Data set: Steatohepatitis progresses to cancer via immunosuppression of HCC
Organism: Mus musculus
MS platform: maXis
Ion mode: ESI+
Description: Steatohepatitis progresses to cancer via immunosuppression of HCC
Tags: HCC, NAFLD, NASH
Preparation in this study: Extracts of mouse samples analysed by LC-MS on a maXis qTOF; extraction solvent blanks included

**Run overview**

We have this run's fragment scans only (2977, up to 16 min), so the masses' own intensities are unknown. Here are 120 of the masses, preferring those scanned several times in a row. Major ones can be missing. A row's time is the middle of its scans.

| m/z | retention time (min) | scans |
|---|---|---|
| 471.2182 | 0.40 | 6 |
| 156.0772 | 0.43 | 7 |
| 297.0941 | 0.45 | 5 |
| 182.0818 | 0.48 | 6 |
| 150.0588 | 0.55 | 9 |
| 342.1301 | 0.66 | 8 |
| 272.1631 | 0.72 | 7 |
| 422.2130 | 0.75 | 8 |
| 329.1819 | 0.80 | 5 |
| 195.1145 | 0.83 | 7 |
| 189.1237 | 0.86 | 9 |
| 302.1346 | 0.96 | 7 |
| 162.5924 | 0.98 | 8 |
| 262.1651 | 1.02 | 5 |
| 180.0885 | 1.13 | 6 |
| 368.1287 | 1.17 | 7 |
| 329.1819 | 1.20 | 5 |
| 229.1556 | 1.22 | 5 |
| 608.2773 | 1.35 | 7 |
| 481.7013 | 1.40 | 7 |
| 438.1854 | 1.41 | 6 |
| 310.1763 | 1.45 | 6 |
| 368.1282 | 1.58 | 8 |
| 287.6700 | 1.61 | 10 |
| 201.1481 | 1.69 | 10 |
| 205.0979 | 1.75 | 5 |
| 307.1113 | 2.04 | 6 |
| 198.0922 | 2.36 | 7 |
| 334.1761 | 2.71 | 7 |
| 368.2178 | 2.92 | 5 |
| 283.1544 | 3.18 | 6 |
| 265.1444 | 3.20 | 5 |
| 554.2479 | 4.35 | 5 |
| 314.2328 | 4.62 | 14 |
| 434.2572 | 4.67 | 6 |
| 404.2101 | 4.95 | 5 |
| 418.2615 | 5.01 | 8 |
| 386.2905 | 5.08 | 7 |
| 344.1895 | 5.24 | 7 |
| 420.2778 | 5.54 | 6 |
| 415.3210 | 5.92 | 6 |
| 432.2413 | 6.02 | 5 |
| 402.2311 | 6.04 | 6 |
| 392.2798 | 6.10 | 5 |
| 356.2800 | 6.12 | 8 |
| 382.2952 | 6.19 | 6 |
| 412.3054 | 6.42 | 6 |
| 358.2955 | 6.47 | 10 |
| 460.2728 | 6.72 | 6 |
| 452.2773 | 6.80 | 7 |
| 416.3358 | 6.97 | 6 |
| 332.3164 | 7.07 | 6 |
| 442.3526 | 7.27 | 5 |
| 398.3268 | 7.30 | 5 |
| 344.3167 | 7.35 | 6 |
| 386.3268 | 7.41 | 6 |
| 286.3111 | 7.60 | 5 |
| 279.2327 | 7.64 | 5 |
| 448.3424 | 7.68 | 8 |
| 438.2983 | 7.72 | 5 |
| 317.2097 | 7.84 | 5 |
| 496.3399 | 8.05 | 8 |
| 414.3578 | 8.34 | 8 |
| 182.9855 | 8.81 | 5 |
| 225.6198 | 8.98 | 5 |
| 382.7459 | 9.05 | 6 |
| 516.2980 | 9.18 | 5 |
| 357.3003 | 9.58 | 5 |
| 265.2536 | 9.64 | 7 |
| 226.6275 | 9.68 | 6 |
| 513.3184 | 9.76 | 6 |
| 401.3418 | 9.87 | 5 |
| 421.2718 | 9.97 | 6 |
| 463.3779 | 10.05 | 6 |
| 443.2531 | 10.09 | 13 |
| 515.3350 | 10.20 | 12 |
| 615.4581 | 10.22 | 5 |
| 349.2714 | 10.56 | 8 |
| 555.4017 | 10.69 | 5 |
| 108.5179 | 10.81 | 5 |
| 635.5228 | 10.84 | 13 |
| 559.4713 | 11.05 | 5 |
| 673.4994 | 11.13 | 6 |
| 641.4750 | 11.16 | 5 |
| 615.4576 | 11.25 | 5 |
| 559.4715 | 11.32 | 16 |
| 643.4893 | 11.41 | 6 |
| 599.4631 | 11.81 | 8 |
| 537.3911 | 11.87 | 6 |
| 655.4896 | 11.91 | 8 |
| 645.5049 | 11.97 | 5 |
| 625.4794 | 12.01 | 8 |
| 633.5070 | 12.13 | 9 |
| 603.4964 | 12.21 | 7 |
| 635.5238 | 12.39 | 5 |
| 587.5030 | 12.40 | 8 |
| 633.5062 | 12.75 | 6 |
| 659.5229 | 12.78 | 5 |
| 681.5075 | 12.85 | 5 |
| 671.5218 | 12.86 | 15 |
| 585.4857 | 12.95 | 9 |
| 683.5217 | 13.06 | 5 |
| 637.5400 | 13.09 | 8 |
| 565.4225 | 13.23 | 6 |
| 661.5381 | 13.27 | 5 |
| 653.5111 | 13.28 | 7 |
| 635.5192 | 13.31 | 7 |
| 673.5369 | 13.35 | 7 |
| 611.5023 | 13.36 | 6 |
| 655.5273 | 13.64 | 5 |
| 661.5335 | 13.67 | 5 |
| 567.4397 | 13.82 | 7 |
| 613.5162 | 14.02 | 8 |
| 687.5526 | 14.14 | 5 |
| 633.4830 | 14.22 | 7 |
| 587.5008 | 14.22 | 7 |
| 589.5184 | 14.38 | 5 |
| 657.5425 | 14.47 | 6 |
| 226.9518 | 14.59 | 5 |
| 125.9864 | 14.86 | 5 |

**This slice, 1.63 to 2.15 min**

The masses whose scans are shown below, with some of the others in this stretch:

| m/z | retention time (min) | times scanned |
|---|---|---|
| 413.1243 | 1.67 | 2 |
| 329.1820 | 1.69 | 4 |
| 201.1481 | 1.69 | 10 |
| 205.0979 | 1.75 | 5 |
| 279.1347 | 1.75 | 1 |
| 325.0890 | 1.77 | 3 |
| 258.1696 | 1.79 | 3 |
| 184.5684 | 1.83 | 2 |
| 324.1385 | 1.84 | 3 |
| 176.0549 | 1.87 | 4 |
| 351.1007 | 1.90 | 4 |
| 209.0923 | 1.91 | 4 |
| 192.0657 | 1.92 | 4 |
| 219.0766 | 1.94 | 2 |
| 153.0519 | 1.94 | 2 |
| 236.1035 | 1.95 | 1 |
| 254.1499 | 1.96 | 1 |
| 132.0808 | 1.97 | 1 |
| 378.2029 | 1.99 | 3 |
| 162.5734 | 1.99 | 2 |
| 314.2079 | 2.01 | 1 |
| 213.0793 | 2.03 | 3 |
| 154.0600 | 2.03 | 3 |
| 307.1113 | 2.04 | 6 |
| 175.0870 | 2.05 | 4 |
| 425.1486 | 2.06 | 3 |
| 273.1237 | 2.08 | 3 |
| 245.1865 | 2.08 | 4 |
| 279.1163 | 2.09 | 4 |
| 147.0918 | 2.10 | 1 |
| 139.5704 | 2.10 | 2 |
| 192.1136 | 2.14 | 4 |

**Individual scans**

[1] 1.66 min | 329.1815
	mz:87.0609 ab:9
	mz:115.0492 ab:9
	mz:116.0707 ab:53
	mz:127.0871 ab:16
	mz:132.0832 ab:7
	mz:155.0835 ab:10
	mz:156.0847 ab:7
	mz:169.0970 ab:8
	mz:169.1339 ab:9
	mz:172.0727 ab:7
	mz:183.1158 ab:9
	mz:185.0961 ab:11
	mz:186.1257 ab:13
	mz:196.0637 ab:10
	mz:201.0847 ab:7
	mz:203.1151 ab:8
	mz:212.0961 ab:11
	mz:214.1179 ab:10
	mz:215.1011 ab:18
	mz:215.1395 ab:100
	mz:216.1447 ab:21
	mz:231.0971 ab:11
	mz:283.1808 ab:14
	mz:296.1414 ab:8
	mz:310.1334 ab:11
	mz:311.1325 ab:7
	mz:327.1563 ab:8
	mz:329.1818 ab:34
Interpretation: Likely formula C14H24N4O5 ([M+H]+, ion C14H25N4O5+). (p = 0.99).
Assigned peaks:
- 329.1818: C14H25N4O5+ precursor
- 231.0971: C9H15N2O5+ loss of C5H10N2
- 215.1395: C10H19N2O3+
- 214.1179: C9H16N3O3+
- 203.1151: C7H15N4O3+
- 196.0637: C12H8N2O+•
- 172.0727: C6H10N3O3+
- 169.1339: C9H17N2O+
- 169.0970: C8H13N2O2+
- 127.0871: C6H11N2O+
- 116.0707: C5H10NO2+
Chance of each structure for C14H24N4O5 [M+H]+:
- Asn-Val-Pro, CC(C)C(NC(=O)C(N)CC(N)=O)C(=O)N1CCCC1C(=O)O: 0.08
- CC(C)C(NC(=O)CNC(=O)CN)C(=O)N1CCCC1C(=O)O (in silico): 0.05
- other: 0.87

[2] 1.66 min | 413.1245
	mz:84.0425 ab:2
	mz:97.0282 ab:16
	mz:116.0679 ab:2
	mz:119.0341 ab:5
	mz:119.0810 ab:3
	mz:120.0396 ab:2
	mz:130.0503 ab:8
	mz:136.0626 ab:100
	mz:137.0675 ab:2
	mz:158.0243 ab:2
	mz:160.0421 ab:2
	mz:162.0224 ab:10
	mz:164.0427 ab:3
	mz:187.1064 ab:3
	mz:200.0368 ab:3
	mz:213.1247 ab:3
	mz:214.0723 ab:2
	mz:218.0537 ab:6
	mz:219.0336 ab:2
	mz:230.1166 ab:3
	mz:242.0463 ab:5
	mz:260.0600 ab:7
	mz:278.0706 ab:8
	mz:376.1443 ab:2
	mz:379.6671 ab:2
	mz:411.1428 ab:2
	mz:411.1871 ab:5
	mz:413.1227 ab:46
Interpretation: Likely formula C15H20N6O6S ([M+H]+, ion C15H21N6O6S+). (p = 0.95). Likely class: 5'-deoxyribonucleosides.
Assigned peaks:
- 413.1227: C15H21N6O6S+ precursor
- 162.0224: C5H8NO3S+
- 136.0626: C5H6N5+
- 130.0503: C5H8NO3+
- 119.0341: C4H7O4+
- 97.0282: C5H5O2+
Chance of each structure for C15H20N6O6S [M+H]+:
- CC(=O)NC(CSCC1OC(n2cnc3c(N)ncnc32)C(O)C1O)C(=O)O (in silico): 0.22
- other: 0.78

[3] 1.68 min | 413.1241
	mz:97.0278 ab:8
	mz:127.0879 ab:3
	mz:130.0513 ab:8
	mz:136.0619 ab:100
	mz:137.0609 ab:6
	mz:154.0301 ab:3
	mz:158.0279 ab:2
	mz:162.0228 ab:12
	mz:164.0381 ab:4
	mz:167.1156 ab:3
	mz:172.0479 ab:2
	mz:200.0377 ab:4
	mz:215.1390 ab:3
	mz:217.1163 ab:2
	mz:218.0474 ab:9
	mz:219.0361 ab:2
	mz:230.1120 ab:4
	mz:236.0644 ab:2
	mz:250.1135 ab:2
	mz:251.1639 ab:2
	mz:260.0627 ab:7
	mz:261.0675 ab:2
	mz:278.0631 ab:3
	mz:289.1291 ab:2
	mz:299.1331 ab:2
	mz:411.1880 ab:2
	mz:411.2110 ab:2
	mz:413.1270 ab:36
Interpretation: Likely formula C15H20N6O6S ([M+H]+, ion C15H21N6O6S+). (p = 0.95).
Assigned peaks:
- 413.1270: C15H21N6O6S+ precursor
- 260.0627: C7H10N5O6+
- 164.0381: C5H10NO3S+
- 162.0228: C5H8NO3S+
- 136.0619: C5H6N5+
- 97.0278: C5H5O2+
Chance of each structure for C15H20N6O6S [M+H]+:
- CC(=O)NC(CSCC1OC(n2cnc3c(N)ncnc32)C(O)C1O)C(=O)O (in silico): 0.22
- other: 0.78

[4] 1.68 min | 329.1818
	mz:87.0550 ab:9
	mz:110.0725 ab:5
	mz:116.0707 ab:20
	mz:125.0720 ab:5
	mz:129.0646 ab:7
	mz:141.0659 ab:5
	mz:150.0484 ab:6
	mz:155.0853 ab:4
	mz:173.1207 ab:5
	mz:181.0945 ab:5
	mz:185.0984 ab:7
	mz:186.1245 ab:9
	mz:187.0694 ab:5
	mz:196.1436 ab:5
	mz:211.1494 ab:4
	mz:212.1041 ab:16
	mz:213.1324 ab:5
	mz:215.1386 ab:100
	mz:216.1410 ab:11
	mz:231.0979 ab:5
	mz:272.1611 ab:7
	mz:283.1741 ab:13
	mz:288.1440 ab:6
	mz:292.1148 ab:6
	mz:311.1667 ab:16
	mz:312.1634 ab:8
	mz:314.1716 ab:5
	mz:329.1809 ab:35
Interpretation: The ion is C14H25N4O5+. (p = 0.92).
Assigned peaks:
- 329.1809: C14H25N4O5+ precursor
- 272.1611: C12H22N3O4+ loss of C2H3NO
- 231.0979: C9H15N2O5+ loss of C5H10N2
- 215.1386: C10H19N2O3+
- 212.1041: C9H14N3O3+
- 196.1436: C10H18N3O+
- 186.1245: C8H16N3O2+
- 155.0853: C12H11+
- 141.0659: C6H9N2O2+
- 125.0720: C6H9N2O+
- 116.0707: C5H10NO2+
- 87.0550: C3H7N2O+
Chance of each structure for C14H24N4O5 [M+H]+:
- Asn-Pro-Val, CC(C)C(NC(=O)C1CCCN1C(=O)C(N)CC(N)=O)C(=O)O: 0.15
- Asn-Val-Pro, CC(C)C(NC(=O)C(N)CC(N)=O)C(=O)N1CCCC1C(=O)O: 0.06
- other: 0.79

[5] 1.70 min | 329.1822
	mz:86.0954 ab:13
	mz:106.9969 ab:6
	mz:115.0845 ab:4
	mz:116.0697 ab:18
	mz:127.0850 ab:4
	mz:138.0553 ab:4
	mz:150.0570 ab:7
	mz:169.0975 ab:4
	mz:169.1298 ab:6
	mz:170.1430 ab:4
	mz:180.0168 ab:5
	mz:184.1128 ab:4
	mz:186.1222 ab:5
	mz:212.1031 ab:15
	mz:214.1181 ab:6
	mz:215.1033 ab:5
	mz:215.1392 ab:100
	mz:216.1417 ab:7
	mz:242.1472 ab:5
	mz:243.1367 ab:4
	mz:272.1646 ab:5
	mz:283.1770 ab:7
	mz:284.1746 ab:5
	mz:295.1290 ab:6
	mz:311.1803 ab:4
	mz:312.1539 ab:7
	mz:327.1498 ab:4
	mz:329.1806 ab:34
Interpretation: Likely formula C14H24N4O5 ([M+H]+, ion C14H25N4O5+). (p = 1.00).
Assigned peaks:
- 329.1806: C14H25N4O5+ precursor
- 312.1539: C14H22N3O5+ loss of NH3
- 283.1770: C13H23N4O3+ loss of CH2O2
- 215.1392: C10H19N2O3+
- 215.1033: C9H15N2O4+
- 214.1181: C9H16N3O3+
- 212.1031: C9H14N3O3+
- 138.0553: C7H8NO2+
- 106.9969: C2H3O5+
- 86.0954: C5H12N+
Chance of each structure for C14H24N4O5 [M+H]+:
- Asn-Pro-Val, CC(C)C(NC(=O)C1CCCN1C(=O)C(N)CC(N)=O)C(=O)O: 0.08
- Asn-Val-Pro, CC(C)C(NC(=O)C(N)CC(N)=O)C(=O)N1CCCC1C(=O)O: 0.05
- CC(C)C(NC(=O)C1CCCN1C(=O)CNC(=O)CN)C(=O)O (in silico): 0.05
- other: 0.82

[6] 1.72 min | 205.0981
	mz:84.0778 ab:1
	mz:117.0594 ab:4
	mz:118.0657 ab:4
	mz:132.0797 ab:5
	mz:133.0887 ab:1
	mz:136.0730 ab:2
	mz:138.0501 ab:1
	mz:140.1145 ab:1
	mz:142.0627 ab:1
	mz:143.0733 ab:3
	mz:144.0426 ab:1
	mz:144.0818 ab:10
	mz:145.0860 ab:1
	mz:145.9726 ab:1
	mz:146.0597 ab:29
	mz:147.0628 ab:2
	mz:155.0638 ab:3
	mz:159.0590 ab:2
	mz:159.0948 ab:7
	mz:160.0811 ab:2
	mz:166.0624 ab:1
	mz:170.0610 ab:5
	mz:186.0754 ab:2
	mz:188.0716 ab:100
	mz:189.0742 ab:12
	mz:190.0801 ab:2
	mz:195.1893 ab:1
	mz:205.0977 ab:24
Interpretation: Tryptophan, C11H12N2O2, [M+H]+, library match (level 2). SMILES C(c1c[nH]c2ccccc12)C(N)C(=O)O Ambiguous: O=C(O)CNCc1c[nH]c2ccccc12 fits too.
Assigned peaks:
- 205.0977: C11H13N2O2+ precursor
- 188.0716: C11H10NO2+ loss of NH3
- 170.0610: C11H8NO+ loss of H2O + NH3
- 146.0597: C9H8NO+ loss of C2H5NO
- 144.0818: C10H10N+ loss of CH3NO2
- 118.0657: C8H8N+ loss of C3H5NO2

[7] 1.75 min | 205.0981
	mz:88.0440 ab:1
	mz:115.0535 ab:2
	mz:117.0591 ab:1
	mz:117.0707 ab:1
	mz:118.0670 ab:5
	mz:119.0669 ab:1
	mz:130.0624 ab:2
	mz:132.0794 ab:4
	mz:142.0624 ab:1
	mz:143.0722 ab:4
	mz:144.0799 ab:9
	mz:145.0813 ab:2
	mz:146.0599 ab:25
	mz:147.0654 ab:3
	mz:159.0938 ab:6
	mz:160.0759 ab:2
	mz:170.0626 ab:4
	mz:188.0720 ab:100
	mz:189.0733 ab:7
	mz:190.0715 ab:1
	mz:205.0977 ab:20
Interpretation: Neutral formula C11H12N2O2 ([M+H]+); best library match Tryptophan, SMILES NC(Cc1c[nH]c2ccccc12)C(=O)O. Could also be O=C(O)CNCc1c[nH]c2ccccc12.
Assigned peaks:
- 205.0977: C11H13N2O2+ precursor
- 188.0720: C11H10NO2+ loss of NH3
- 160.0759: C10H10NO+ loss of CH3NO
- 146.0599: C9H8NO+ loss of C2H5NO
- 144.0799: C10H10N+ loss of CH3NO2
- 115.0535: C9H7+ loss of C2H6N2O2

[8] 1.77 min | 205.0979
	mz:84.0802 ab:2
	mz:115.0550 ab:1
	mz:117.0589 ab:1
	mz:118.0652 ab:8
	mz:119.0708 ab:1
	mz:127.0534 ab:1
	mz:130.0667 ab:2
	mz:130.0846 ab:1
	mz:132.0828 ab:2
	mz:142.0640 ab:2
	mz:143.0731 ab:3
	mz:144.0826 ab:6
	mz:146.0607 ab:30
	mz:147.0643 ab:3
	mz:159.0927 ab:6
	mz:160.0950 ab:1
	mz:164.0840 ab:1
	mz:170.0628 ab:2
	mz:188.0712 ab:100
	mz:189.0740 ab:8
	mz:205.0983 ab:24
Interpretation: Putatively Tryptophan (C11H12N2O2, [M+H]+): NC(Cc1c[nH]c2ccccc12)C(=O)O Ambiguous: O=C(O)CNCc1c[nH]c2ccccc12 fits too.
Assigned peaks:
- 205.0983: C11H13N2O2+ precursor
- 188.0712: C11H10NO2+ loss of NH3
- 159.0927: C10H11N2+ loss of CH2O2
- 146.0607: C9H8NO+ loss of C2H5NO
- 118.0652: C8H8N+ loss of C3H5NO2

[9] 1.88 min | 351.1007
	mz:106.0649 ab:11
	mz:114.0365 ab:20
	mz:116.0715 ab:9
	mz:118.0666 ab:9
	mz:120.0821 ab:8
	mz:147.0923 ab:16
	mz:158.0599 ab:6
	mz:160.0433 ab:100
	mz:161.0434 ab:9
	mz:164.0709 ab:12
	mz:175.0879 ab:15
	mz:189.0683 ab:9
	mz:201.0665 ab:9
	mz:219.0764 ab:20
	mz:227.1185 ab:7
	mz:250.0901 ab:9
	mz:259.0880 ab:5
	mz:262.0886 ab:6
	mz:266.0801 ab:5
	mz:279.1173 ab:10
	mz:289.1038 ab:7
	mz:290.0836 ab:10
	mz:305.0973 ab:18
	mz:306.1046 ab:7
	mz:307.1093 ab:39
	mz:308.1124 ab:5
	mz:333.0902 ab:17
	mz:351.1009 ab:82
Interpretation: Likely formula C16H18N2O5S ([M+H]+, ion C16H19N2O5S+). (p = 0.96).
Assigned peaks:
- 351.1009: C16H19N2O5S+ precursor
- 333.0902: C16H17N2O4S+ loss of H2O
- 307.1093: C15H19N2O3S+ loss of CO2
- 305.0973: C15H17N2O3S+ loss of CH2O2
- 290.0836: C15H16NO3S+ loss of CH3NO2
- 279.1173: C14H19N2O2S+ loss of C2O3
- 266.0801: C16H12NO3+
- 262.0886: C14H16NO2S+ loss of C2H3NO3
- 250.0901: C13H16NO2S+
- 227.1185: C14H15N2O+
- 219.0764: C11H11N2O3+
- 201.0665: C11H9N2O2+
- 189.0683: C7H13N2O2S+
- 175.0879: C10H11N2O+
- 164.0709: C9H10NO2+
- 160.0433: C6H10NO2S+
- 158.0599: C10H8NO+
- 147.0923: C9H11N2+
- 116.0715: C5H10NO2+
- 114.0365: C5H8NS+
- 106.0649: C7H8N+
Chance of each structure for C16H18N2O5S [M+H]+:
- CC1(C)SC2C(NC(=O)C(O)c3ccccc3)C(=O)N2C1C(=O)O: 0.10
- other: 0.90

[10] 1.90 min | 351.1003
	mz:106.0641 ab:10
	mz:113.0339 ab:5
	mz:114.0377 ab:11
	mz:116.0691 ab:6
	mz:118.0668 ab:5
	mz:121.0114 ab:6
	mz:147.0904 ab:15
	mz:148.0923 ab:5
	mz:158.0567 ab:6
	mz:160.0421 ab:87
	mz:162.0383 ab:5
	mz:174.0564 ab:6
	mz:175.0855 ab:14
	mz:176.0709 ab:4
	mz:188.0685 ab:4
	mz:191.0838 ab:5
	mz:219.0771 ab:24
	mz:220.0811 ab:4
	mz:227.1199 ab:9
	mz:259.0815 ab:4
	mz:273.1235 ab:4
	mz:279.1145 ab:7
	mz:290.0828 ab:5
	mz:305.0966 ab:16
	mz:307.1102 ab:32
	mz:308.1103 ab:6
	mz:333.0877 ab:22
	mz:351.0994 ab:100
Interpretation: Likely formula C16H18N2O5S ([M+H]+, ion C16H19N2O5S+). (p = 0.95).
Assigned peaks:
- 351.0994: C16H19N2O5S+ precursor
- 307.1102: C15H19N2O3S+ loss of CO2
- 305.0966: C15H17N2O3S+ loss of CH2O2
- 290.0828: C15H16NO3S+ loss of CH3NO2
- 279.1145: C14H19N2O2S+ loss of C2O3
- 273.1235: C15H17N2O3+ loss of CH2O2S
- 219.0771: C11H11N2O3+
- 176.0709: C10H10NO2+
- 174.0564: C10H8NO2+
- 162.0383: C9H8NS+
- 160.0421: C6H10NO2S+
- 121.0114: C7H5S+
- 114.0377: C5H8NS+
- 113.0339: C4H5N2O2+
Chance of each structure for C16H18N2O5S [M+H]+:
- CC1(C)SC2C(NC(=O)C(O)c3ccccc3)C(=O)N2C1C(=O)O: 0.10
- other: 0.90

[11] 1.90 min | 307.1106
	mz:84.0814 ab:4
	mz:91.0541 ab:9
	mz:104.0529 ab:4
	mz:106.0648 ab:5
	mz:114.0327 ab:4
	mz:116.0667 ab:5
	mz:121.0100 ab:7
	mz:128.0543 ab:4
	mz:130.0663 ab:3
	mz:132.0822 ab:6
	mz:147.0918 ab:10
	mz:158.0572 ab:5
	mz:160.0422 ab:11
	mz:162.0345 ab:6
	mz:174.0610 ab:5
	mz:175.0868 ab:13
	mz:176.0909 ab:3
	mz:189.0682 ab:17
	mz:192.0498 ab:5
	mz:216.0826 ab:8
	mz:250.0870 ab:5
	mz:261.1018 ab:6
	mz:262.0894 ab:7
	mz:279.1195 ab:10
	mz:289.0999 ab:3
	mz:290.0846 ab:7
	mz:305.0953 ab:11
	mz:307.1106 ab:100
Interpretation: Likely formula C15H18N2O3S ([M+H]+, ion C15H19N2O3S+). (p = 0.94).
Assigned peaks:
- 307.1106: C15H19N2O3S+ precursor
- 290.0846: C15H16NO3S+ loss of NH3
- 289.0999: C15H17N2O2S+ loss of H2O
- 262.0894: C14H16NO2S+ loss of CH3NO
- 189.0682: C7H13N2O2S+
- 175.0868: C10H11N2O+
- 160.0422: C6H10NO2S+
- 147.0918: C9H11N2+
- 130.0663: C9H8N+
- 121.0100: C7H5S+
- 106.0648: C7H8N+
- 104.0529: C4H10NS+
- 91.0541: C7H7+
- 84.0814: C5H10N+

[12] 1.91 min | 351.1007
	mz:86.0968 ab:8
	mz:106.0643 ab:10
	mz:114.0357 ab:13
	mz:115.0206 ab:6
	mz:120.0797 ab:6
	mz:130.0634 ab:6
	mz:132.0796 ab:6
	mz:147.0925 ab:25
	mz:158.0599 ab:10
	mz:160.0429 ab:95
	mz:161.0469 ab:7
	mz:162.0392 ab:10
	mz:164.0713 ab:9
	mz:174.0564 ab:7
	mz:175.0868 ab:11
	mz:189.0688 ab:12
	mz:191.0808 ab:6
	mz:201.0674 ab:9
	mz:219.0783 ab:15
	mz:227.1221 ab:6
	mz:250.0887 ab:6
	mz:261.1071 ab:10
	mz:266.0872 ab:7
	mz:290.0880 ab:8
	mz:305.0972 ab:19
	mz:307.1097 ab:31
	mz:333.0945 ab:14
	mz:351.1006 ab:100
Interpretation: Likely formula C16H18N2O5S ([M+H]+, ion C16H19N2O5S+). (p = 0.96).
Assigned peaks:
- 351.1006: C16H19N2O5S+ precursor
- 307.1097: C15H19N2O3S+ loss of CO2
- 305.0972: C15H17N2O3S+ loss of CH2O2
- 261.1071: C14H17N2OS+ loss of C2H2O4
- 250.0887: C13H16NO2S+
- 201.0674: C11H9N2O2+
- 191.0808: C10H11N2O2+
- 175.0868: C10H11N2O+
- 174.0564: C10H8NO2+
- 164.0713: C9H10NO2+
- 162.0392: C5H8NO5+
- 160.0429: C6H10NO2S+
- 158.0599: C10H8NO+
- 147.0925: C9H11N2+
- 115.0206: C5H7OS+
- 106.0643: C7H8N+
- 86.0968: C5H12N+
Chance of each structure for C16H18N2O5S [M+H]+:
- CC1(C)SC2C(NC(=O)C(O)c3ccccc3)C(=O)N2C1C(=O)O: 0.10
- other: 0.90

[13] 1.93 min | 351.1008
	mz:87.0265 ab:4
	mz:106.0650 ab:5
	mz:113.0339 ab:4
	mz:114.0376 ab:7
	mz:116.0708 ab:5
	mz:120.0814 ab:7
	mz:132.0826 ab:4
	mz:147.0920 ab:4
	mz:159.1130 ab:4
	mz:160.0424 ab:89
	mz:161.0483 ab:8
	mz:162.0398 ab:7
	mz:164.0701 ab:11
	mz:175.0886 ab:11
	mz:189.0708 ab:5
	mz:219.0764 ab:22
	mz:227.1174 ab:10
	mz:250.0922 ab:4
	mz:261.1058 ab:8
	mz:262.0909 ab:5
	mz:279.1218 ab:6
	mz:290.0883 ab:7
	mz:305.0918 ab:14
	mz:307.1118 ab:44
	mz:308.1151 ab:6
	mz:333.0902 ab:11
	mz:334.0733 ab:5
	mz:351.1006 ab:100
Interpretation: Likely formula C16H18N2O5S ([M+H]+, ion C16H19N2O5S+). (p = 0.96).
Assigned peaks:
- 351.1006: C16H19N2O5S+ precursor
- 334.0733: C16H16NO5S+ loss of NH3
- 333.0902: C16H17N2O4S+ loss of H2O
- 307.1118: C15H19N2O3S+ loss of CO2
- 279.1218: C15H19O5+ loss of CN2S
- 262.0909: C14H16NO2S+ loss of C2H3NO3
- 261.1058: C14H17N2OS+ loss of C2H2O4
- 227.1174: C14H15N2O+
- 219.0764: C11H11N2O3+
- 189.0708: C15H9+
- 164.0701: C9H10NO2+
- 162.0398: C5H8NO5+
- 160.0424: C6H10NO2S+
- 147.0920: C9H11N2+
- 120.0814: C8H10N+
- 116.0708: C5H10NO2+
- 114.0376: C5H8NS+
- 113.0339: C4H5N2O2+
- 106.0650: C7H8N+
- 87.0265: C4H7S+
Chance of each structure for C16H18N2O5S [M+H]+:
- CC1(C)SC2C(NC(=O)C(O)c3ccccc3)C(=O)N2C1C(=O)O: 0.10
- other: 0.90

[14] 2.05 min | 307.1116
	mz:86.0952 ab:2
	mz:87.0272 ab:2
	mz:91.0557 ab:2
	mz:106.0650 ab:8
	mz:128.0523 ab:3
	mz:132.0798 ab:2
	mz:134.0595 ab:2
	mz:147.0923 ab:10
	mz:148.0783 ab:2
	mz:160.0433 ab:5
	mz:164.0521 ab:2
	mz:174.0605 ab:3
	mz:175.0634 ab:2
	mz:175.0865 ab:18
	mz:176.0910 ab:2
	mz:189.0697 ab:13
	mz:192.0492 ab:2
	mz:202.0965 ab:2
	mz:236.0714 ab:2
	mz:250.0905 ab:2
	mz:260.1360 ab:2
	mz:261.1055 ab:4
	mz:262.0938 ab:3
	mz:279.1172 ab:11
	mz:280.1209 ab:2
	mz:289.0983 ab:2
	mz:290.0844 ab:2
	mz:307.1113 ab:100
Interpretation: Likely formula C15H18N2O3S ([M+H]+, ion C15H19N2O3S+). (p = 0.96).
Assigned peaks:
- 307.1113: C15H19N2O3S+ precursor
- 290.0844: C15H16NO3S+ loss of NH3
- 279.1172: C14H19N2O2S+ loss of CO
- 261.1055: C14H17N2OS+ loss of CH2O2
- 250.0905: C13H16NO2S+ loss of C2H3NO
- 192.0492: C10H10NOS+
- 189.0697: C7H13N2O2S+
- 175.0865: C10H11N2O+
- 175.0634: C10H9NO2+•
- 164.0521: C9H10NS+
- 160.0433: C6H10NO2S+
- 148.0783: C6H14NOS+
- 147.0923: C9H11N2+
- 134.0595: C8H8NO+
- 132.0798: C9H10N+
- 128.0523: C6H10NS+
- 106.0650: C7H8N+
- 87.0272: C4H7S+

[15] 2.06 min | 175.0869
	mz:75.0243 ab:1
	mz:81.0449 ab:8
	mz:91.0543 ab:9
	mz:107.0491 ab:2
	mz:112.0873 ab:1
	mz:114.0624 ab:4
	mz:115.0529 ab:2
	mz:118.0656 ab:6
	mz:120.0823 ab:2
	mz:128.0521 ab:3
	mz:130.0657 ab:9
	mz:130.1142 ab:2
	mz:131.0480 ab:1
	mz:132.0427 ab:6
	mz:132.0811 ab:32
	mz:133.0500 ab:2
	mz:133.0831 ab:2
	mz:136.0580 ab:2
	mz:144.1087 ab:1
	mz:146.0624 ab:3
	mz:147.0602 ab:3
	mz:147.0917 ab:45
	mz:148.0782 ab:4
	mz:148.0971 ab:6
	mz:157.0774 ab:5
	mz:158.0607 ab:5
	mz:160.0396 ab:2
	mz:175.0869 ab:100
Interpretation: The ion is C10H11N2O+. (p = 0.99).
Assigned peaks:
- 175.0869: C10H11N2O+ precursor
- 158.0607: C10H8NO+ loss of NH3
- 147.0917: C9H11N2+ loss of CO
- 132.0811: C9H10N+ loss of HNCO
- 130.0657: C9H8N+ loss of CH3NO
- 118.0656: C8H8N+ loss of C2H3NO
- 107.0491: C7H7O+ loss of C3H4N2
- 91.0543: C7H7+ loss of C3H4N2O
- 81.0449: C4H5N2+ loss of C6H6O

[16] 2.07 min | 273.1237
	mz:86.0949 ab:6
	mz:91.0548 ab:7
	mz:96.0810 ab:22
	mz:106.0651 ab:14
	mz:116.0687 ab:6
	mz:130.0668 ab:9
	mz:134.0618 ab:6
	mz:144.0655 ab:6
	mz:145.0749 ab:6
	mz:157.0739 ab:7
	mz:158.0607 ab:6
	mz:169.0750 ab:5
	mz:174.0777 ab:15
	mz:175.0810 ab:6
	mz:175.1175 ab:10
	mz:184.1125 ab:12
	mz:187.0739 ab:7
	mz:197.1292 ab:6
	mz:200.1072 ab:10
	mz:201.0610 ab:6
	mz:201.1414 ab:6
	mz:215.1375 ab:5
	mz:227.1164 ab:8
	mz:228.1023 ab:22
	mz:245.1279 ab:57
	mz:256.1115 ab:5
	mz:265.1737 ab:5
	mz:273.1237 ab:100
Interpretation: Likely formula C15H16N2O3 ([M+H]+, ion C15H17N2O3+). (p = 0.81).
Assigned peaks:
- 273.1237: C15H17N2O3+ precursor
- 245.1279: C14H17N2O2+ loss of CO
- 228.1023: C14H14NO2+ loss of CH3NO
- 200.1072: C13H14NO+ loss of C2H3NO2
- 184.1125: C13H14N+ loss of C2H3NO3
- 174.0777: C10H10N2O+•
- 158.0607: C10H8NO+
- 144.0655: C6H10NO3+
- 106.0651: C7H8N+
- 96.0810: C6H10N+
- 91.0548: C7H7+
Chance of each structure for C15H16N2O3 [M+H]+:
- Boseongazepine B, CC=C1CC2C(O)=Nc3c(OC)cccc3C(=O)N2C1: 0.10
- other: 0.90

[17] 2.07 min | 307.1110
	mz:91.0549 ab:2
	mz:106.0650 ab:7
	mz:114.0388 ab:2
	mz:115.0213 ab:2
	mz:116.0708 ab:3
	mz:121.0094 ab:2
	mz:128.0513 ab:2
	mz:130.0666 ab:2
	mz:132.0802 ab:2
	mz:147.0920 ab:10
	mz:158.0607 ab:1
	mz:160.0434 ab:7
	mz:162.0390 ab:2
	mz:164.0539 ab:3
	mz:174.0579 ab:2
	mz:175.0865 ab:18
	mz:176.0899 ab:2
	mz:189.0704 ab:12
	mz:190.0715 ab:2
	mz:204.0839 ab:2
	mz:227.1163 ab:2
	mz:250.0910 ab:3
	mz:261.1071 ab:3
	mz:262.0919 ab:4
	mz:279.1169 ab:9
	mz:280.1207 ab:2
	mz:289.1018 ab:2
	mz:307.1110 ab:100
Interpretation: The ion is C15H19N2O3S+. (p = 0.99).
Assigned peaks:
- 307.1110: C15H19N2O3S+ precursor
- 289.1018: C15H17N2O2S+ loss of H2O
- 279.1169: C14H19N2O2S+ loss of CO
- 261.1071: C14H17N2OS+ loss of CH2O2
- 250.0910: C13H16NO2S+ loss of C2H3NO
- 204.0839: C12H14NS+
- 189.0704: C7H13N2O2S+
- 175.0865: C10H11N2O+
- 174.0579: C7H12NO2S+
- 164.0539: C9H10NS+
- 160.0434: C6H10NO2S+
- 158.0607: C10H8NO+
- 147.0920: C9H11N2+
- 132.0802: C9H10N+
- 116.0708: C5H10NO2+
- 115.0213: C5H7OS+
- 106.0650: C7H8N+
- 91.0549: C7H7+

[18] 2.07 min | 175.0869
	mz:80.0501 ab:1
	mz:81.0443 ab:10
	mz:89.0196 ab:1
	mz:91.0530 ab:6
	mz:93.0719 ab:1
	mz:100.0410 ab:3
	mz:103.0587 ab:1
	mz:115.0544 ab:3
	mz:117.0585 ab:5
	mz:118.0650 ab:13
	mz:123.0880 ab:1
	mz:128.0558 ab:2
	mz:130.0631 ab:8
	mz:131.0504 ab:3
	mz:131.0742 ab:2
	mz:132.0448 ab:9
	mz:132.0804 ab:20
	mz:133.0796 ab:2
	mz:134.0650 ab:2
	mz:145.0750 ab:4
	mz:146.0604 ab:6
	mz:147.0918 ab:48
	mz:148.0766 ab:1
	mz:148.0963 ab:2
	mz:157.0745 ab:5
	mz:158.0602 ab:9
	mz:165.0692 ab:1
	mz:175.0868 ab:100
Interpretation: The ion is C10H11N2O+. (p = 0.99).
Assigned peaks:
- 175.0868: C10H11N2O+ precursor
- 158.0602: C10H8NO+ loss of NH3
- 147.0918: C9H11N2+ loss of CO
- 146.0604: C9H8NO+ loss of CH3N
- 145.0750: C9H9N2+ loss of CH2O
- 132.0804: C9H10N+ loss of HNCO
- 132.0448: C8H6NO+ loss of C2H5N
- 131.0504: C9H7O+ loss of CH4N2
- 118.0650: C8H8N+ loss of C2H3NO
- 115.0544: C9H7+ loss of CH4N2O
- 81.0443: C4H5N2+ loss of C6H6O

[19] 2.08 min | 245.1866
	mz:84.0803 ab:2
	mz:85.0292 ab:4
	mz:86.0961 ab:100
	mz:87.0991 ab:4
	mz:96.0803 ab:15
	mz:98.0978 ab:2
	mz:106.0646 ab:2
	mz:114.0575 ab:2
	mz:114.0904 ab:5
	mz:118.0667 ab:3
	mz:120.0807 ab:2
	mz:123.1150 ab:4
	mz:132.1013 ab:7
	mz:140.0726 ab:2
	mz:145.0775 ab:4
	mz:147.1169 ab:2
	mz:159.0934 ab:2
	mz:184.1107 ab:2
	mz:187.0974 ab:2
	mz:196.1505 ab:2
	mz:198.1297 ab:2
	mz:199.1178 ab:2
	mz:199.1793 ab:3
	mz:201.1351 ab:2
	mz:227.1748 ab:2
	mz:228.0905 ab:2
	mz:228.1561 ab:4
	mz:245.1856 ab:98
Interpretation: Likely formula C12H24N2O3 ([M+H]+, ion C12H25N2O3+). (p = 0.95).
Assigned peaks:
- 245.1856: C12H25N2O3+ precursor
- 132.1013: C6H14NO2+
- 114.0904: C6H12NO+
- 96.0803: C6H10N+
- 86.0961: C5H12N+
Chance of each structure for C12H24N2O3 [M+H]+:
- Leucylleucine, CC(C)CC(N)C(=O)NC(CC(C)C)C(=O)O: 0.18
- H-Leu-Ile-OH, CCC(C)C(NC(=O)C(N)CC(C)C)C(=O)O: 0.09
- H-Ile-Leu-OH, CCC(C)C(N)C(=O)NC(CC(C)C)C(=O)O: 0.03
- other: 0.70

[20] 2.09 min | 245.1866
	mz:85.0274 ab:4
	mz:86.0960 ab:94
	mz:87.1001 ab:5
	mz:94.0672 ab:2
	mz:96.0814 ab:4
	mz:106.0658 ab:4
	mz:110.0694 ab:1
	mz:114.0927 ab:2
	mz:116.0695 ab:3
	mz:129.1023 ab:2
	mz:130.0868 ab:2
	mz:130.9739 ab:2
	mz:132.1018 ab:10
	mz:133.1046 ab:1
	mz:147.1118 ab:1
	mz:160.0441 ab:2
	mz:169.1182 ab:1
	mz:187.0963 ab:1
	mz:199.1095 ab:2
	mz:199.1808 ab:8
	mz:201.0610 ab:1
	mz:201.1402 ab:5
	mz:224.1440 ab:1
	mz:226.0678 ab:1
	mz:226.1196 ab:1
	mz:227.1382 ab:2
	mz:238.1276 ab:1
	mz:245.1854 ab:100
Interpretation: Level 3: C12H24N2O3 | [M+H]+ | Leucylleucine or isomer | CC(C)CC(N)C(=O)NC(CC(C)C)C(=O)O Ambiguous: H-Leu-Ile-OH (CCC(C)C(NC(=O)C(N)CC(C)C)C(=O)O) fits too.
Assigned peaks:
- 245.1854: C12H25N2O3+ precursor
- 199.1808: C11H23N2O+ loss of CH2O2
- 132.1018: C6H14NO2+
- 86.0960: C5H12N+

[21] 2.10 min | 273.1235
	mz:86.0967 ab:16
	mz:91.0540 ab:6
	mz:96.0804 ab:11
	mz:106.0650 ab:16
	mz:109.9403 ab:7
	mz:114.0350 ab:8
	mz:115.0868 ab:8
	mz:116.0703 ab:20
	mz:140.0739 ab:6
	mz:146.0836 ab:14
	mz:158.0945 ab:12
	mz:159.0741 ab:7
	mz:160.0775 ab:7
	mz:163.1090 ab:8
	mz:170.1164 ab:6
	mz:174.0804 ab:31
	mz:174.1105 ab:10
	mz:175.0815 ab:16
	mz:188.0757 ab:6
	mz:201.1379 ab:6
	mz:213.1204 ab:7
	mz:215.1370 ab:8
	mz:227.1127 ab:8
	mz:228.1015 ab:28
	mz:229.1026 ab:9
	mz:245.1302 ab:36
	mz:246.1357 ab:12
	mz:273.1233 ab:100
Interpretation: Likely formula C15H16N2O3 ([M+H]+, ion C15H17N2O3+).

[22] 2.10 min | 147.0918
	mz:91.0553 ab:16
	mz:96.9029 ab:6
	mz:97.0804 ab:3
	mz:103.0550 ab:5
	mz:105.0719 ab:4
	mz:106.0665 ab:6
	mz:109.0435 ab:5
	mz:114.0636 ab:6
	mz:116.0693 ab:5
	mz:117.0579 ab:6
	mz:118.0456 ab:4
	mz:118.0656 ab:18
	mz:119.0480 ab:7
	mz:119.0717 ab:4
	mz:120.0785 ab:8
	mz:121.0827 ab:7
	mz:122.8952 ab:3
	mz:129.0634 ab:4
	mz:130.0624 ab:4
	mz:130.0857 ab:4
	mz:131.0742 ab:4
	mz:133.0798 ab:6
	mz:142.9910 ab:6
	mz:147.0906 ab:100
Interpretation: The ion is C9H11N2+.

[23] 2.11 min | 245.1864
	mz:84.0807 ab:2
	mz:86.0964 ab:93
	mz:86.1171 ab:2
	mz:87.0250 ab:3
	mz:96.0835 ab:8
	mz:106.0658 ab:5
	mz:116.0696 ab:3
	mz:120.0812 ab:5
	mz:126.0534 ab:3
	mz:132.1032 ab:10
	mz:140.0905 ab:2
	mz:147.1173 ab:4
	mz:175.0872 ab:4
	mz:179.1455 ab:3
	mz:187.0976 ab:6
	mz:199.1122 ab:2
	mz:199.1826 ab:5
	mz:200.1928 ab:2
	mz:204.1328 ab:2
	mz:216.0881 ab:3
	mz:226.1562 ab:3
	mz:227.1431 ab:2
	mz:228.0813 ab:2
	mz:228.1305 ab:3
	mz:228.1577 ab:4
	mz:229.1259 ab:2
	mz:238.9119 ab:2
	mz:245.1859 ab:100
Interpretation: Likely formula C12H24N2O3 ([M+H]+, ion C12H25N2O3+). (p = 0.94).
Assigned peaks:
- 245.1859: C12H25N2O3+ precursor
- 147.1173: C11H15+
- 132.1032: C6H14NO2+
- 120.0812: C8H10N+
- 106.0658: C7H8N+
- 86.0964: C5H12N+
Chance of each structure for C12H24N2O3 [M+H]+:
- Leucylleucine, CC(C)CC(N)C(=O)NC(CC(C)C)C(=O)O: 0.11
- H-Leu-Ile-OH, CCC(C)C(NC(=O)C(N)CC(C)C)C(=O)O: 0.08
- H-Ile-Leu-OH, CCC(C)C(N)C(=O)NC(CC(C)C)C(=O)O: 0.04
- other: 0.77

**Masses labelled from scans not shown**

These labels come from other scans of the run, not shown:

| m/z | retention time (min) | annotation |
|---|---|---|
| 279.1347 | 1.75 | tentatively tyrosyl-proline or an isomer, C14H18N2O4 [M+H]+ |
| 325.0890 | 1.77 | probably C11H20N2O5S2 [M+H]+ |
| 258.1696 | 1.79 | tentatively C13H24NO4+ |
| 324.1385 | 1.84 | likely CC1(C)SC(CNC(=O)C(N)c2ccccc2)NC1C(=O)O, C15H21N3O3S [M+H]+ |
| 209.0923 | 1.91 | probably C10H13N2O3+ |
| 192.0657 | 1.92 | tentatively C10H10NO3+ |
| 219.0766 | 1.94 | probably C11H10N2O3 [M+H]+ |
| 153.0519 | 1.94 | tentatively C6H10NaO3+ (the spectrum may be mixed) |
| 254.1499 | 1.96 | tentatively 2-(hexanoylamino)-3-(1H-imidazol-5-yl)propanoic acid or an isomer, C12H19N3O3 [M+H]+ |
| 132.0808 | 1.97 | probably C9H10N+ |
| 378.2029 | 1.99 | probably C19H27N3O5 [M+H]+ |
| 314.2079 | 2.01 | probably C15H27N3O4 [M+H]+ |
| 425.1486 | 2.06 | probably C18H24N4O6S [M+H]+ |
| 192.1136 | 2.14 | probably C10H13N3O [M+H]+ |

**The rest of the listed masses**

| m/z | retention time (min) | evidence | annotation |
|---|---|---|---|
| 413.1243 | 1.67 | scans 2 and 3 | probably C15H20N6O6S [M+H]+ |
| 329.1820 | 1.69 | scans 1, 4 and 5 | probably C14H24N4O5 [M+H]+ |
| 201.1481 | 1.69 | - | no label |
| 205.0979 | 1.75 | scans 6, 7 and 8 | putatively Tryptophan or an isomer, C11H12N2O2 [M+H]+ |
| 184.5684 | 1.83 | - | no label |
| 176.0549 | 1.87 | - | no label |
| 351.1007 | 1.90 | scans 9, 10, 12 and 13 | probably C16H18N2O5S [M+H]+ |
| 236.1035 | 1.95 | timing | probably [M+NH4]+ of the molecule that gives 219.0766 (C11H10N2O3) |
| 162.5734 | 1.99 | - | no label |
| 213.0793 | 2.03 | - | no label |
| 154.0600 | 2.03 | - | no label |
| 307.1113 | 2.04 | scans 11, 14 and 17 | probably C15H18N2O3S [M+H]+ |
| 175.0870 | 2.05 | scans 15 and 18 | C10H11N2O+ |
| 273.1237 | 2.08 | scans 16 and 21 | probably C15H16N2O3 [M+H]+ |
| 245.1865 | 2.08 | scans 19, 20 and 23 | tentatively Leucylleucine or an isomer, C12H24N2O3 [M+H]+ |
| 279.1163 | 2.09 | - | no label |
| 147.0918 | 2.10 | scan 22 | probably C9H11N2+ |
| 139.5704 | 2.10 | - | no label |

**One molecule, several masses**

- At 1.94 min, 2 masses probably come from one molecule, C11H10N2O3: 219.0766 [M+H]+ and 236.1035 [M+NH4]+.